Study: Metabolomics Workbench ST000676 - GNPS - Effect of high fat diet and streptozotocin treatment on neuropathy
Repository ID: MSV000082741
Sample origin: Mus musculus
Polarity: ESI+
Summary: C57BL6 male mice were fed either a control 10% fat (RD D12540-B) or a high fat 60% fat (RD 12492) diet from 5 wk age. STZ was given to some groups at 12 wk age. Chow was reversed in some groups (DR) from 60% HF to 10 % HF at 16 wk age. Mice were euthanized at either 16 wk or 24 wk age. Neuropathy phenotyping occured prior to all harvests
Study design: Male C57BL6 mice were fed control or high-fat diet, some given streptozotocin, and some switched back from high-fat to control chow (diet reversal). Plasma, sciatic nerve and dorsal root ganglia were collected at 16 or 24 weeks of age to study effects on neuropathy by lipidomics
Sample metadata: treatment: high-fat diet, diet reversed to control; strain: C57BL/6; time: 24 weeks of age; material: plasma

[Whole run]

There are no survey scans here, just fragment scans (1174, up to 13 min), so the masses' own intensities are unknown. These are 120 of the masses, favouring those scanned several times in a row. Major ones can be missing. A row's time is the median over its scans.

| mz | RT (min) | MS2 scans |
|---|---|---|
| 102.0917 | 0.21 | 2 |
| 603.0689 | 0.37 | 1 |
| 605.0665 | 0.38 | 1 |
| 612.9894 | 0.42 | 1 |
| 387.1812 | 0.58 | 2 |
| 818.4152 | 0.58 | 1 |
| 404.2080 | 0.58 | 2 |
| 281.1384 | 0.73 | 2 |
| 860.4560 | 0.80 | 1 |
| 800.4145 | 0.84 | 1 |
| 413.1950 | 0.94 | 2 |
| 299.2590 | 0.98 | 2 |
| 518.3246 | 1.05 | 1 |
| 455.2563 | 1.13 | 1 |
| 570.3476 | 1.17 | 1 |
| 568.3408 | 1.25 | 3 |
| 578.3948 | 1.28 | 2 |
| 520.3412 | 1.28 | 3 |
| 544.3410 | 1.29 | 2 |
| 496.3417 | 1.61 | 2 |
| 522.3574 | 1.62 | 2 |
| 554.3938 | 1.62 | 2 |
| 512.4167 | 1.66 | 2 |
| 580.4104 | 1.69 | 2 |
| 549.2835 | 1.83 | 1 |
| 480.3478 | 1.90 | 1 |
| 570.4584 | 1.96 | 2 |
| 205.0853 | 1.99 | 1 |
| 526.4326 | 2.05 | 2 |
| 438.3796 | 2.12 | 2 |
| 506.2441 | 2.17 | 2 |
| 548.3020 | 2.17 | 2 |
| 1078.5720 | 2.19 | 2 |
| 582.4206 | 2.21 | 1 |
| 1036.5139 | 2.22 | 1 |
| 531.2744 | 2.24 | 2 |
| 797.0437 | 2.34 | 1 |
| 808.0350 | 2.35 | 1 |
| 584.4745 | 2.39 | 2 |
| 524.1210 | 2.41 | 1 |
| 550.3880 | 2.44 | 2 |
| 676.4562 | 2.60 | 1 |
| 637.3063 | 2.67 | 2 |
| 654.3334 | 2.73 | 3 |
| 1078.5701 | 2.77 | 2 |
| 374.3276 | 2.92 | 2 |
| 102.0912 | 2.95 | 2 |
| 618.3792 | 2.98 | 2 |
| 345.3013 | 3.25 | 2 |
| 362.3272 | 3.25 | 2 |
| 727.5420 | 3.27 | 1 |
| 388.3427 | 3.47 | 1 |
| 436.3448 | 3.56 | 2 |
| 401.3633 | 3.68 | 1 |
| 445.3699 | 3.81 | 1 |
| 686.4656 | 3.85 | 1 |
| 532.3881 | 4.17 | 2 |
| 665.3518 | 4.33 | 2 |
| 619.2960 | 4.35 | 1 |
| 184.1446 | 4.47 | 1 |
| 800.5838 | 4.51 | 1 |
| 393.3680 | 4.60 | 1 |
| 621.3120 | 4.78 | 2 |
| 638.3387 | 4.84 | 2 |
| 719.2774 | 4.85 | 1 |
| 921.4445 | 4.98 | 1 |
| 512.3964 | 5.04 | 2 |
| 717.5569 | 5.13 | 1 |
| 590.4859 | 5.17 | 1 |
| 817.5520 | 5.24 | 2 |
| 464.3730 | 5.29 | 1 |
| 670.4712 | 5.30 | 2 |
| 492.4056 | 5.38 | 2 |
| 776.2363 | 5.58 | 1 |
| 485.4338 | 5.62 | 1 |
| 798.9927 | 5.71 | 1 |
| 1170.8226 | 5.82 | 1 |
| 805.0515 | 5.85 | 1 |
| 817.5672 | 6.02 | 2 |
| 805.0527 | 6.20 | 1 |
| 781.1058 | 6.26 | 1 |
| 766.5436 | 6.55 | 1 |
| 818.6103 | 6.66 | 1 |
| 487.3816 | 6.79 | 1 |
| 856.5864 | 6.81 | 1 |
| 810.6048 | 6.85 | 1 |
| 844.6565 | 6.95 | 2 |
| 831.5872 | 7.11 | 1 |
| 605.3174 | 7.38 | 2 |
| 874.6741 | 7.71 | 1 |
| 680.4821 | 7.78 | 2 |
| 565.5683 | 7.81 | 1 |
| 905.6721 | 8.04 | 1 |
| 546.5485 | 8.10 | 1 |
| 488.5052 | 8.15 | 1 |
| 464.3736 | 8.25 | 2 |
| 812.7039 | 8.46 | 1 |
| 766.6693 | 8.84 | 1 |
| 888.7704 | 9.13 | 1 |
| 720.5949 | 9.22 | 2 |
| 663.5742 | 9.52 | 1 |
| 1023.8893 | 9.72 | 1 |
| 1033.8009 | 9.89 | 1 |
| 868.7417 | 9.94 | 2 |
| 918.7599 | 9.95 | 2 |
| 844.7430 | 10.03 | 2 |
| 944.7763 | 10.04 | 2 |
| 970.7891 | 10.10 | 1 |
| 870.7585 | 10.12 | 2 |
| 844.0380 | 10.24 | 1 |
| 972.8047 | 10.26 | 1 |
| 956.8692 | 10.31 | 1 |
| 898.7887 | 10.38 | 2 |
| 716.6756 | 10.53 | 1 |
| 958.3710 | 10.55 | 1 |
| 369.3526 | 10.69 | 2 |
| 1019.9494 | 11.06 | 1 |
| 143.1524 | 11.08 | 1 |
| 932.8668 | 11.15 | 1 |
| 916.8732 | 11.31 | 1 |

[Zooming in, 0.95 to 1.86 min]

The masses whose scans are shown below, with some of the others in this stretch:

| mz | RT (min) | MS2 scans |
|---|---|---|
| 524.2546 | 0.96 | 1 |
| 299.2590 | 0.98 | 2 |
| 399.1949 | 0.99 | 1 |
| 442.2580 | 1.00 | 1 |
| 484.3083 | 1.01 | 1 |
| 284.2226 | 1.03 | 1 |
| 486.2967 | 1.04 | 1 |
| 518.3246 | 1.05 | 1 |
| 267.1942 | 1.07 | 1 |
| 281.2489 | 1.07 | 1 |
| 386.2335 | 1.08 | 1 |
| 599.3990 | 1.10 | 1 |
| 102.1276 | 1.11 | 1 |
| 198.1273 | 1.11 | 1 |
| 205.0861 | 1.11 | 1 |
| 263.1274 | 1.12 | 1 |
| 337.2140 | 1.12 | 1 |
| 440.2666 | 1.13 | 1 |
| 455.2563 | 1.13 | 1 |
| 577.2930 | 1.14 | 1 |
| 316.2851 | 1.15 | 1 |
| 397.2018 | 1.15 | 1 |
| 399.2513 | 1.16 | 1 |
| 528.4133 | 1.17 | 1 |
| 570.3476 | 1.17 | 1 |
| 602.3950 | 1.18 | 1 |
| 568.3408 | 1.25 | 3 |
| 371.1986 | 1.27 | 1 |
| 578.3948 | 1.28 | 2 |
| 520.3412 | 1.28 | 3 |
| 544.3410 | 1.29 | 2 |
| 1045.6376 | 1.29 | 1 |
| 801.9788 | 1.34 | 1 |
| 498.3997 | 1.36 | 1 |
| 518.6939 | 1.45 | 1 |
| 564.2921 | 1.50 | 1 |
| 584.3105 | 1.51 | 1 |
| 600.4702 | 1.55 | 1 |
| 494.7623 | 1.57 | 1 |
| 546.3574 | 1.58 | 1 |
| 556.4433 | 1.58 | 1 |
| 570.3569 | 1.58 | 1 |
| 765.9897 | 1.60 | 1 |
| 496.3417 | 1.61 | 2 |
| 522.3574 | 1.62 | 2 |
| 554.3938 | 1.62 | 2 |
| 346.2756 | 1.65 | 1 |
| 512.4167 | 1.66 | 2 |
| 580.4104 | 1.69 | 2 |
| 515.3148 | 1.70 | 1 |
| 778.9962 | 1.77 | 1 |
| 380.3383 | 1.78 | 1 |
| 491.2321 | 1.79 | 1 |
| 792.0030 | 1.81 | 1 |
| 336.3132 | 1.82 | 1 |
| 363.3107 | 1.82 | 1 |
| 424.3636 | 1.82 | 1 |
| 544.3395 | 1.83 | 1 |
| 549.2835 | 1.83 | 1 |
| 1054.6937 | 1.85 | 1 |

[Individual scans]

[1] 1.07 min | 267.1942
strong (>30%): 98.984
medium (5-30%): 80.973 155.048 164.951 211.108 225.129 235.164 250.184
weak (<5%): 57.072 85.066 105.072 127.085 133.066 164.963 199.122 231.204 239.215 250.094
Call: Ion formula probably C16H27O3+. This spectrum alone may not be enough to confirm it. Much of the strong signal is not assigned to this ion.

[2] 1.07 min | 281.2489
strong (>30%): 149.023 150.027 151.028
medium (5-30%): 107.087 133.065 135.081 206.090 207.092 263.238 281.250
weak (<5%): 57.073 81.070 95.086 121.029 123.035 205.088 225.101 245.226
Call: Neutral losses: H2O to 263.238. Small ions: 107.087 C8H11+.

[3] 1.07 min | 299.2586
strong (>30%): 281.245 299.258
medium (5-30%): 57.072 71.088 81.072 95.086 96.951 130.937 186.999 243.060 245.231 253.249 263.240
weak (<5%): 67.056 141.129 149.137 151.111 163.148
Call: Ion C18H35O3+, likely [M+H]+ of C18H34O3; structure open. This scan alone may not settle the call.
Chance of each structure for C18H34O3 [M+H]+:
10-Oxooctadecanoic acid, CCCCCCCCC(=O)CCCCCCCCC(=O)O: 0.12
12-Oxooctadecanoic acid, CCCCCCC(=O)CCCCCCCCCCC(=O)O: 0.06
4-Oxooctadecanoic acid, CCCCCCCCCCCCCCC(=O)CCC(=O)O: 0.03
something else: 0.79
Peak assignments:
299.258 = C18H35O3+ precursor
281.245 = C18H33O2+ (loss of H2O)
163.148 = C12H19+
151.111 = C10H15O+
95.086 = C7H11+

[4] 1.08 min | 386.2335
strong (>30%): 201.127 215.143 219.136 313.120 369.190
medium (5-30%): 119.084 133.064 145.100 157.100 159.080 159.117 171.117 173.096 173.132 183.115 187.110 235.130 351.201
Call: Small ions: 173.132 C13H17+, 171.117 C13H15+, 159.117 C12H15+.

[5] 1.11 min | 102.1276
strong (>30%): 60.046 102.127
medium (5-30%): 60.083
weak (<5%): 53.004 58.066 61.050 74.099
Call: Ion formula probably C6H16N+. May be an in-source fragment.

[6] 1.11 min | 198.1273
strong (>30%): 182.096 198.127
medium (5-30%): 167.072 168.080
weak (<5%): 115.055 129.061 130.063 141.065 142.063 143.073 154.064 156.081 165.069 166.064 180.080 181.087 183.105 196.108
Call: Ion C14H16N+, likely [M+H]+ of C14H15N; structure open.
Peak assignments:
198.127 = C14H16N+ precursor
182.096 = C13H12N+ (loss of CH4)
168.080 = C12H10N+ (loss of C2H6)
154.064 = C11H8N+ (loss of C3H8)

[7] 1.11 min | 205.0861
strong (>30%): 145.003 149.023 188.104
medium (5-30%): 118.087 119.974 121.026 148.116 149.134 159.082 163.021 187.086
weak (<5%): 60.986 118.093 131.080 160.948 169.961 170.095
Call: Ion formula C12H13O3+; adduct and structure open. This scan alone may not settle the call.

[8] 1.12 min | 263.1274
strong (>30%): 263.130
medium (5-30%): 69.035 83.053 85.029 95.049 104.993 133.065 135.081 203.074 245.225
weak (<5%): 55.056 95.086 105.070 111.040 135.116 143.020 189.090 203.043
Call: Ion formula C15H19O4+; adduct and structure open. This scan alone may not settle the call.

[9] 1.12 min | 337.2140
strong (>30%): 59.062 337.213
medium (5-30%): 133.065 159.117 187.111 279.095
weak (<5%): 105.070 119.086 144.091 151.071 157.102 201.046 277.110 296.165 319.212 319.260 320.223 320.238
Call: Ion formula probably C18H34KO3+. This ion alone may not settle the call.

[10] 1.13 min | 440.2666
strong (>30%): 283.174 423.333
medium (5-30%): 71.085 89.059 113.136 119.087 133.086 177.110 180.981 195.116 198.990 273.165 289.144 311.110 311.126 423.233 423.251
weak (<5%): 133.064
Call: Ion formula C20H42NO7S+; adduct and structure open. This scan alone may not settle the call.

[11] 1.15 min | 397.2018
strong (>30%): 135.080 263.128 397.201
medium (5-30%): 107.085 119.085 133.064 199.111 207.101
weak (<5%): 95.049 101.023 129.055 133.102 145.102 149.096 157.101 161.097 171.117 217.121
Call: Ion formula probably C24H29O5+.
Chance of each structure for C24H30O6 [M+H-H2O]+:
Dimethyldibenzylidene sorbitol, Cc1ccc(C2OC3COC(c4ccc(C)c(C)c4)OC3C(C(O)CO)O2)cc1C: 0.10
Cc1cc(C)cc(C2OC3COC(c4cc(C)cc(C)c4)OC3C(C(O)CO)O2)c1: 0.03
something else: 0.87
Peak assignments:
397.201 = C24H29O5+ precursor
263.128 = C15H19O4+ (loss of C9H10O)
217.121 = C14H17O2+ (loss of C10H12O3)
207.101 = C12H15O3+ (loss of C12H14O2)
199.111 = C14H15O+ (loss of C10H14O4)
171.117 = C13H15+
161.097 = C11H13O+
157.101 = C12H13+
149.096 = C10H13O+
145.102 = C11H13+
135.080 = C9H11O+
133.102 = C10H13+
133.064 = C9H9O+
129.055 = C6H9O3+
119.085 = C9H11+
107.085 = C8H11+
101.023 = C4H5O3+
95.049 = C6H7O+

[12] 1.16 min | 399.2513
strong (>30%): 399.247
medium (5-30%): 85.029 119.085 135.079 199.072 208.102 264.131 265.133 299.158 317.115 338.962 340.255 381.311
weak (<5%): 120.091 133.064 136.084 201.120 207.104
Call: Ion formula C18H40O7P+; adduct and structure open. This scan alone may not settle the call.

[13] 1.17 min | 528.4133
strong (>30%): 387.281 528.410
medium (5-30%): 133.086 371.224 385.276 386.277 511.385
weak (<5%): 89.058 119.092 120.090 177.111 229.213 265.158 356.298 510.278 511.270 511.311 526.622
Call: Ion formula C26H58NO9+; adduct and structure open. This scan alone may not settle the call.

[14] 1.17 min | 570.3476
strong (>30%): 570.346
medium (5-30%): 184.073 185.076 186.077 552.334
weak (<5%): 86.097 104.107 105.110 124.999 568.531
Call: Tentatively the lipid LPC 22:6 (C30H50NO7P, [M+H]+). The selected precursor is its M+2 isotope peak.

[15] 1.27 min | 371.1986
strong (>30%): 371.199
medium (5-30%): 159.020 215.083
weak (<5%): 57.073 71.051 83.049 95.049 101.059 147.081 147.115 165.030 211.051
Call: Likely metal adduct ion.

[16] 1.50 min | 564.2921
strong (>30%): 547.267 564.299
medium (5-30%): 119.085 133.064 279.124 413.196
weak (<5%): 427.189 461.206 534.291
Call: Ion formula probably C33H42NO7+.
Peak assignments:
564.299 = C33H42NO7+ precursor
547.267 = C33H39O7+ (loss of NH3)
413.196 = C24H29O6+ (loss of C9H13NO)
279.124 = C15H19O5+
133.064 = C9H9O+
119.085 = C9H11+

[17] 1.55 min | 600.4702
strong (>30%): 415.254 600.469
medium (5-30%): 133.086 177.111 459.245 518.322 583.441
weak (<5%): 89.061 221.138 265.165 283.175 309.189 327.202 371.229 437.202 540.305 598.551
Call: Tentatively Polidocanol, CCCCCCCCCCCCOCCOCCOCCOCCOCCOCCOCCOCCOCCO or a related isomer (C30H62O10, [M+NH4]+). Likely class: Organooxygen compounds.
Peak assignments:
600.469 = C30H66NO10+ precursor
583.441 = C30H63O10+ (loss of NH3)
415.254 = C18H39O10+ (loss of C12H27N)
371.229 = C16H35O9+
221.138 = C10H21O5+
177.111 = C8H17O4+
133.086 = C6H13O3+
89.061 = C4H9O2+

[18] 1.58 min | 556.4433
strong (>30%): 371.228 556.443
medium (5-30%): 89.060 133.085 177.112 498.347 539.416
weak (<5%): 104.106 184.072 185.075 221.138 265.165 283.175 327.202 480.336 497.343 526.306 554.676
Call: Tentatively Octaethylene glycol monododecyl ether, CCCCCCCCCCCCOCCOCCOCCOCCOCCOCCOCCOCCO or a related isomer (C28H58O9, [M+NH4]+). Likely class: Organooxygen compounds.
Peak assignments:
556.443 = C28H62NO9+ precursor
539.416 = C28H59O9+ (loss of NH3)
371.228 = C16H35O9+ (loss of C12H27N)
327.202 = C14H31O8+
221.138 = C10H21O5+
177.112 = C8H17O4+
133.085 = C6H13O3+
89.060 = C4H9O2+

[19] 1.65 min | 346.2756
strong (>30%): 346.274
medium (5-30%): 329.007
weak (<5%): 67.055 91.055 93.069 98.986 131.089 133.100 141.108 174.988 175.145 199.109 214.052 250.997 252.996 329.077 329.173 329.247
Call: Ion formula probably C22H36NO2+.

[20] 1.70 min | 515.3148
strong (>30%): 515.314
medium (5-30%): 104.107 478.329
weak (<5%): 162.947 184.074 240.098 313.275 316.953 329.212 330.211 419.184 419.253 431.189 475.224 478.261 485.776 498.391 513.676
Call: Small ions: 104.107 C5H14NO+. Often a marker: 104.107 (choline); isomers are possible.

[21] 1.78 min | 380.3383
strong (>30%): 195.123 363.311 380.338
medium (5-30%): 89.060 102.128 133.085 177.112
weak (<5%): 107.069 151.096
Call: Likely 3,6,9,12-Tetraoxatetracosan-1-ol, CCCCCCCCCCCCOCCOCCOCCOCCO or a close isomer (C20H42O5, [M+NH4]+). Likely class: Organooxygen compounds.
Peak assignments:
380.338 = C20H46NO5+ precursor
363.311 = C20H43O5+ (loss of NH3)
195.123 = C8H19O5+ (loss of C12H27N)

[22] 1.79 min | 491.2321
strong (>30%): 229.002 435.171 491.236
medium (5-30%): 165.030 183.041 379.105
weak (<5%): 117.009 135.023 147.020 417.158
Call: Ion formula probably C23H41O7P2+. Likely class: Benzene and substituted derivatives.
Peak assignments:
491.236 = C23H41O7P2+ precursor
435.171 = C19H33O7P2+ (loss of C4H8)
379.105 = C15H25O7P2+ (loss of C8H16)
229.002 = C5H11O6P2+
165.030 = C5H10O4P+

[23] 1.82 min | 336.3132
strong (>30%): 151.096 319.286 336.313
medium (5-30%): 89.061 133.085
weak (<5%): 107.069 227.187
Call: Likely Triethylene Glycol Monododecyl Ether, CCCCCCCCCCCCOCCOCCOCCO or a close isomer (C18H38O4, [M+NH4]+). Likely class: Organooxygen compounds.
Peak assignments:
336.313 = C18H42NO4+ precursor
319.286 = C18H39O4+ (loss of NH3)
151.096 = C6H15O4+ (loss of C12H27N)

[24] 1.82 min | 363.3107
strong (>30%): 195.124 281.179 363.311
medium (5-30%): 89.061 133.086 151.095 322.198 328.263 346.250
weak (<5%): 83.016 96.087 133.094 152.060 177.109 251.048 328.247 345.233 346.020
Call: Appears at about the same time as scan 21, and the two masses fit one molecule, C20H42O5, as [M+NH4]+ there and [M+H]+ here. Tentatively 3,6,9,12-Tetraoxatetracosan-1-ol, CCCCCCCCCCCCOCCOCCOCCOCCO or a related isomer (C20H42O5, [M+H]+). This scan alone may not settle the call.
Chance of each structure for C20H42O5 [M+H]+:
3,6,9,12-Tetraoxatetracosan-1-ol, CCCCCCCCCCCCOCCOCCOCCOCCO: 0.40
2-[2-[2-[2-(4-methylundecoxy)ethoxy]ethoxy]ethoxy]ethanol, CCCCCCCC(C)CCCOCCOCCOCCOCCO: 0.04
2-[2-[2-[2-(3-methylundecoxy)ethoxy]ethoxy]ethoxy]ethanol, CCCCCCCCC(C)CCOCCOCCOCCOCCO: 0.04
2-[2-[2-[2-(2-methylundecoxy)ethoxy]ethoxy]ethoxy]ethanol, CCCCCCCCCC(C)COCCOCCOCCOCCO: 0.04
2-[2-[2-(2-dodecan-2-yloxyethoxy)ethoxy]ethoxy]ethanol, CCCCCCCCCCC(C)OCCOCCOCCOCCO: 0.04
something else: 0.44
Peak assignments:
363.311 = C20H43O5+ precursor
195.124 = C8H19O5+ (loss of C12H24)

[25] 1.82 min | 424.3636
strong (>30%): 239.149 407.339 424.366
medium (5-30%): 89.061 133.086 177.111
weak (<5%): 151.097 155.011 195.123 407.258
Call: Likely Laureth-5, CCCCCCCCCCCCOCCOCCOCCOCCOCCO or a close isomer (C22H46O6, [M+NH4]+). Likely class: Organooxygen compounds.
Peak assignments:
424.366 = C22H50NO6+ precursor
407.339 = C22H47O6+ (loss of NH3)
239.149 = C10H23O6+ (loss of C12H27N)

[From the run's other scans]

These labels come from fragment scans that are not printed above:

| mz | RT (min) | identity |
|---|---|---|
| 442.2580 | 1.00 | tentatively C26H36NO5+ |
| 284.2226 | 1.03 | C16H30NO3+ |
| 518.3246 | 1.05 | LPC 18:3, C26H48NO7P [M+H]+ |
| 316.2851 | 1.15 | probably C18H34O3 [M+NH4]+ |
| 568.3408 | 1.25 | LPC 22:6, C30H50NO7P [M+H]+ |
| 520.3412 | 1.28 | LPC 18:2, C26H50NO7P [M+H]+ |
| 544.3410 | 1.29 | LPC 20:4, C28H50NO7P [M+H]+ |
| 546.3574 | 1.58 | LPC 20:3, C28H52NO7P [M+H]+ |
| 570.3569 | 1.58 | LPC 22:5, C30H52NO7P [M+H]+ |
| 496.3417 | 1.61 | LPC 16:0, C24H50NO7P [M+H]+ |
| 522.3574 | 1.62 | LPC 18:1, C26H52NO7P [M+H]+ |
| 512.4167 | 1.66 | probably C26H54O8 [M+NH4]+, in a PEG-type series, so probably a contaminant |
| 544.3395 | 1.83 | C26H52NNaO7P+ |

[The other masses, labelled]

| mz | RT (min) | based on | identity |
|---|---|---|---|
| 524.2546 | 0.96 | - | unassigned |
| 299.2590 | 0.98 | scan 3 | probably C18H34O3 [M+H]+ |
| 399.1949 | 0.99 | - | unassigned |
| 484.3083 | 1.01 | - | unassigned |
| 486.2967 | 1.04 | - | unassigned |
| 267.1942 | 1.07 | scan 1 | tentatively C16H27O3+ (the spectrum may be mixed) |
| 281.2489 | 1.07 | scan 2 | unassigned |
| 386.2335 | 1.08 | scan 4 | unassigned |
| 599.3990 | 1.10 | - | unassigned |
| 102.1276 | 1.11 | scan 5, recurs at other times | tentatively C6H16N+ (perhaps background, or a peak's tail) |
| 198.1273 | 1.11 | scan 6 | probably C14H15N [M+H]+ |
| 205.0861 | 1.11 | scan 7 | probably C12H13O3+ |
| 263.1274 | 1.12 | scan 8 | probably C15H19O4+ |
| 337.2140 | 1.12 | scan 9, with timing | probably [M+K]+ of the molecule that gives 316.2851 (C18H34O3) |
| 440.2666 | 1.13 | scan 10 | probably C20H42NO7S+ |
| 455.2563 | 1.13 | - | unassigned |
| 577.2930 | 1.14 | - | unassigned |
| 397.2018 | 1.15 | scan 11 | tentatively C24H29O5+ |
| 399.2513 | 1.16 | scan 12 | probably C18H40O7P+ |
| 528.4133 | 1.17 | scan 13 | probably C26H58NO9+ |
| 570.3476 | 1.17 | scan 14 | perhaps an isotope peak of C30H51NO7P+ |
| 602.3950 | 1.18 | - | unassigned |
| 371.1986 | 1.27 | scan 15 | probably a metal adduct ion |
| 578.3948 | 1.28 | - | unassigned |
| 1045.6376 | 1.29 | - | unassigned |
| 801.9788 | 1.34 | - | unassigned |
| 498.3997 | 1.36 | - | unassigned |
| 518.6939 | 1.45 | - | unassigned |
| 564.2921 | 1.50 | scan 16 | tentatively C33H42NO7+ |
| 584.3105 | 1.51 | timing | probably [M+K]+ of the molecule that gives 546.3574 (LPC 20:3) |
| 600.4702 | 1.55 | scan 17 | tentatively Polidocanol or an isomer, C30H62O10 [M+NH4]+, usually a lab contaminant |
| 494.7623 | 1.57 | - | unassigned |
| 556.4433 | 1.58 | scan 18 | tentatively Octaethylene glycol monododecyl ether or an isomer, C28H58O9 [M+NH4]+, usually a lab contaminant |
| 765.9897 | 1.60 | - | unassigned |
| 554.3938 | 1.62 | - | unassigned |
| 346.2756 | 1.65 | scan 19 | tentatively C22H36NO2+ |
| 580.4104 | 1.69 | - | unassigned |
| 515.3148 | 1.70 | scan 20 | unassigned |
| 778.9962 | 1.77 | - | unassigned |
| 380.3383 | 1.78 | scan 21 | likely 3,6,9,12-Tetraoxatetracosan-1-ol or an isomer, C20H42O5 [M+NH4]+, usually a lab contaminant |
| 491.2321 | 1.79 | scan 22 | tentatively C23H41O7P2+ |
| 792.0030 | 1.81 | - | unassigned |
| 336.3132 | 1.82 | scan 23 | likely Triethylene Glycol Monododecyl Ether or an isomer, C18H38O4 [M+NH4]+, usually a lab contaminant |
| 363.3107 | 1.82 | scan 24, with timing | probably [M+H]+ of the molecule that gives 380.3383 (likely 3,6,9,12-Tetraoxatetracosan-1-ol or an isomer), usually a lab contaminant |
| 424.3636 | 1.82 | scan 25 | likely Laureth-5 or an isomer, C22H46O6 [M+NH4]+, usually a lab contaminant |
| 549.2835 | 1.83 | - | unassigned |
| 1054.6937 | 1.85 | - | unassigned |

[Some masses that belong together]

- At 1.15 min, 2 masses probably come from one molecule, C18H34O3: 316.2851 [M+NH4]+ and 337.2140 [M+K]+.
- At 1.58 min, 2 masses probably come from one molecule, LPC 20:3 (C28H52NO7P): 546.3574 [M+H]+ and 584.3105 [M+K]+.
- At 1.78 min, 2 masses probably come from one molecule, likely 3,6,9,12-Tetraoxatetracosan-1-ol or an isomer (C20H42O5), usually a lab contaminant: 380.3383 [M+NH4]+ and 363.3107 [M+H]+.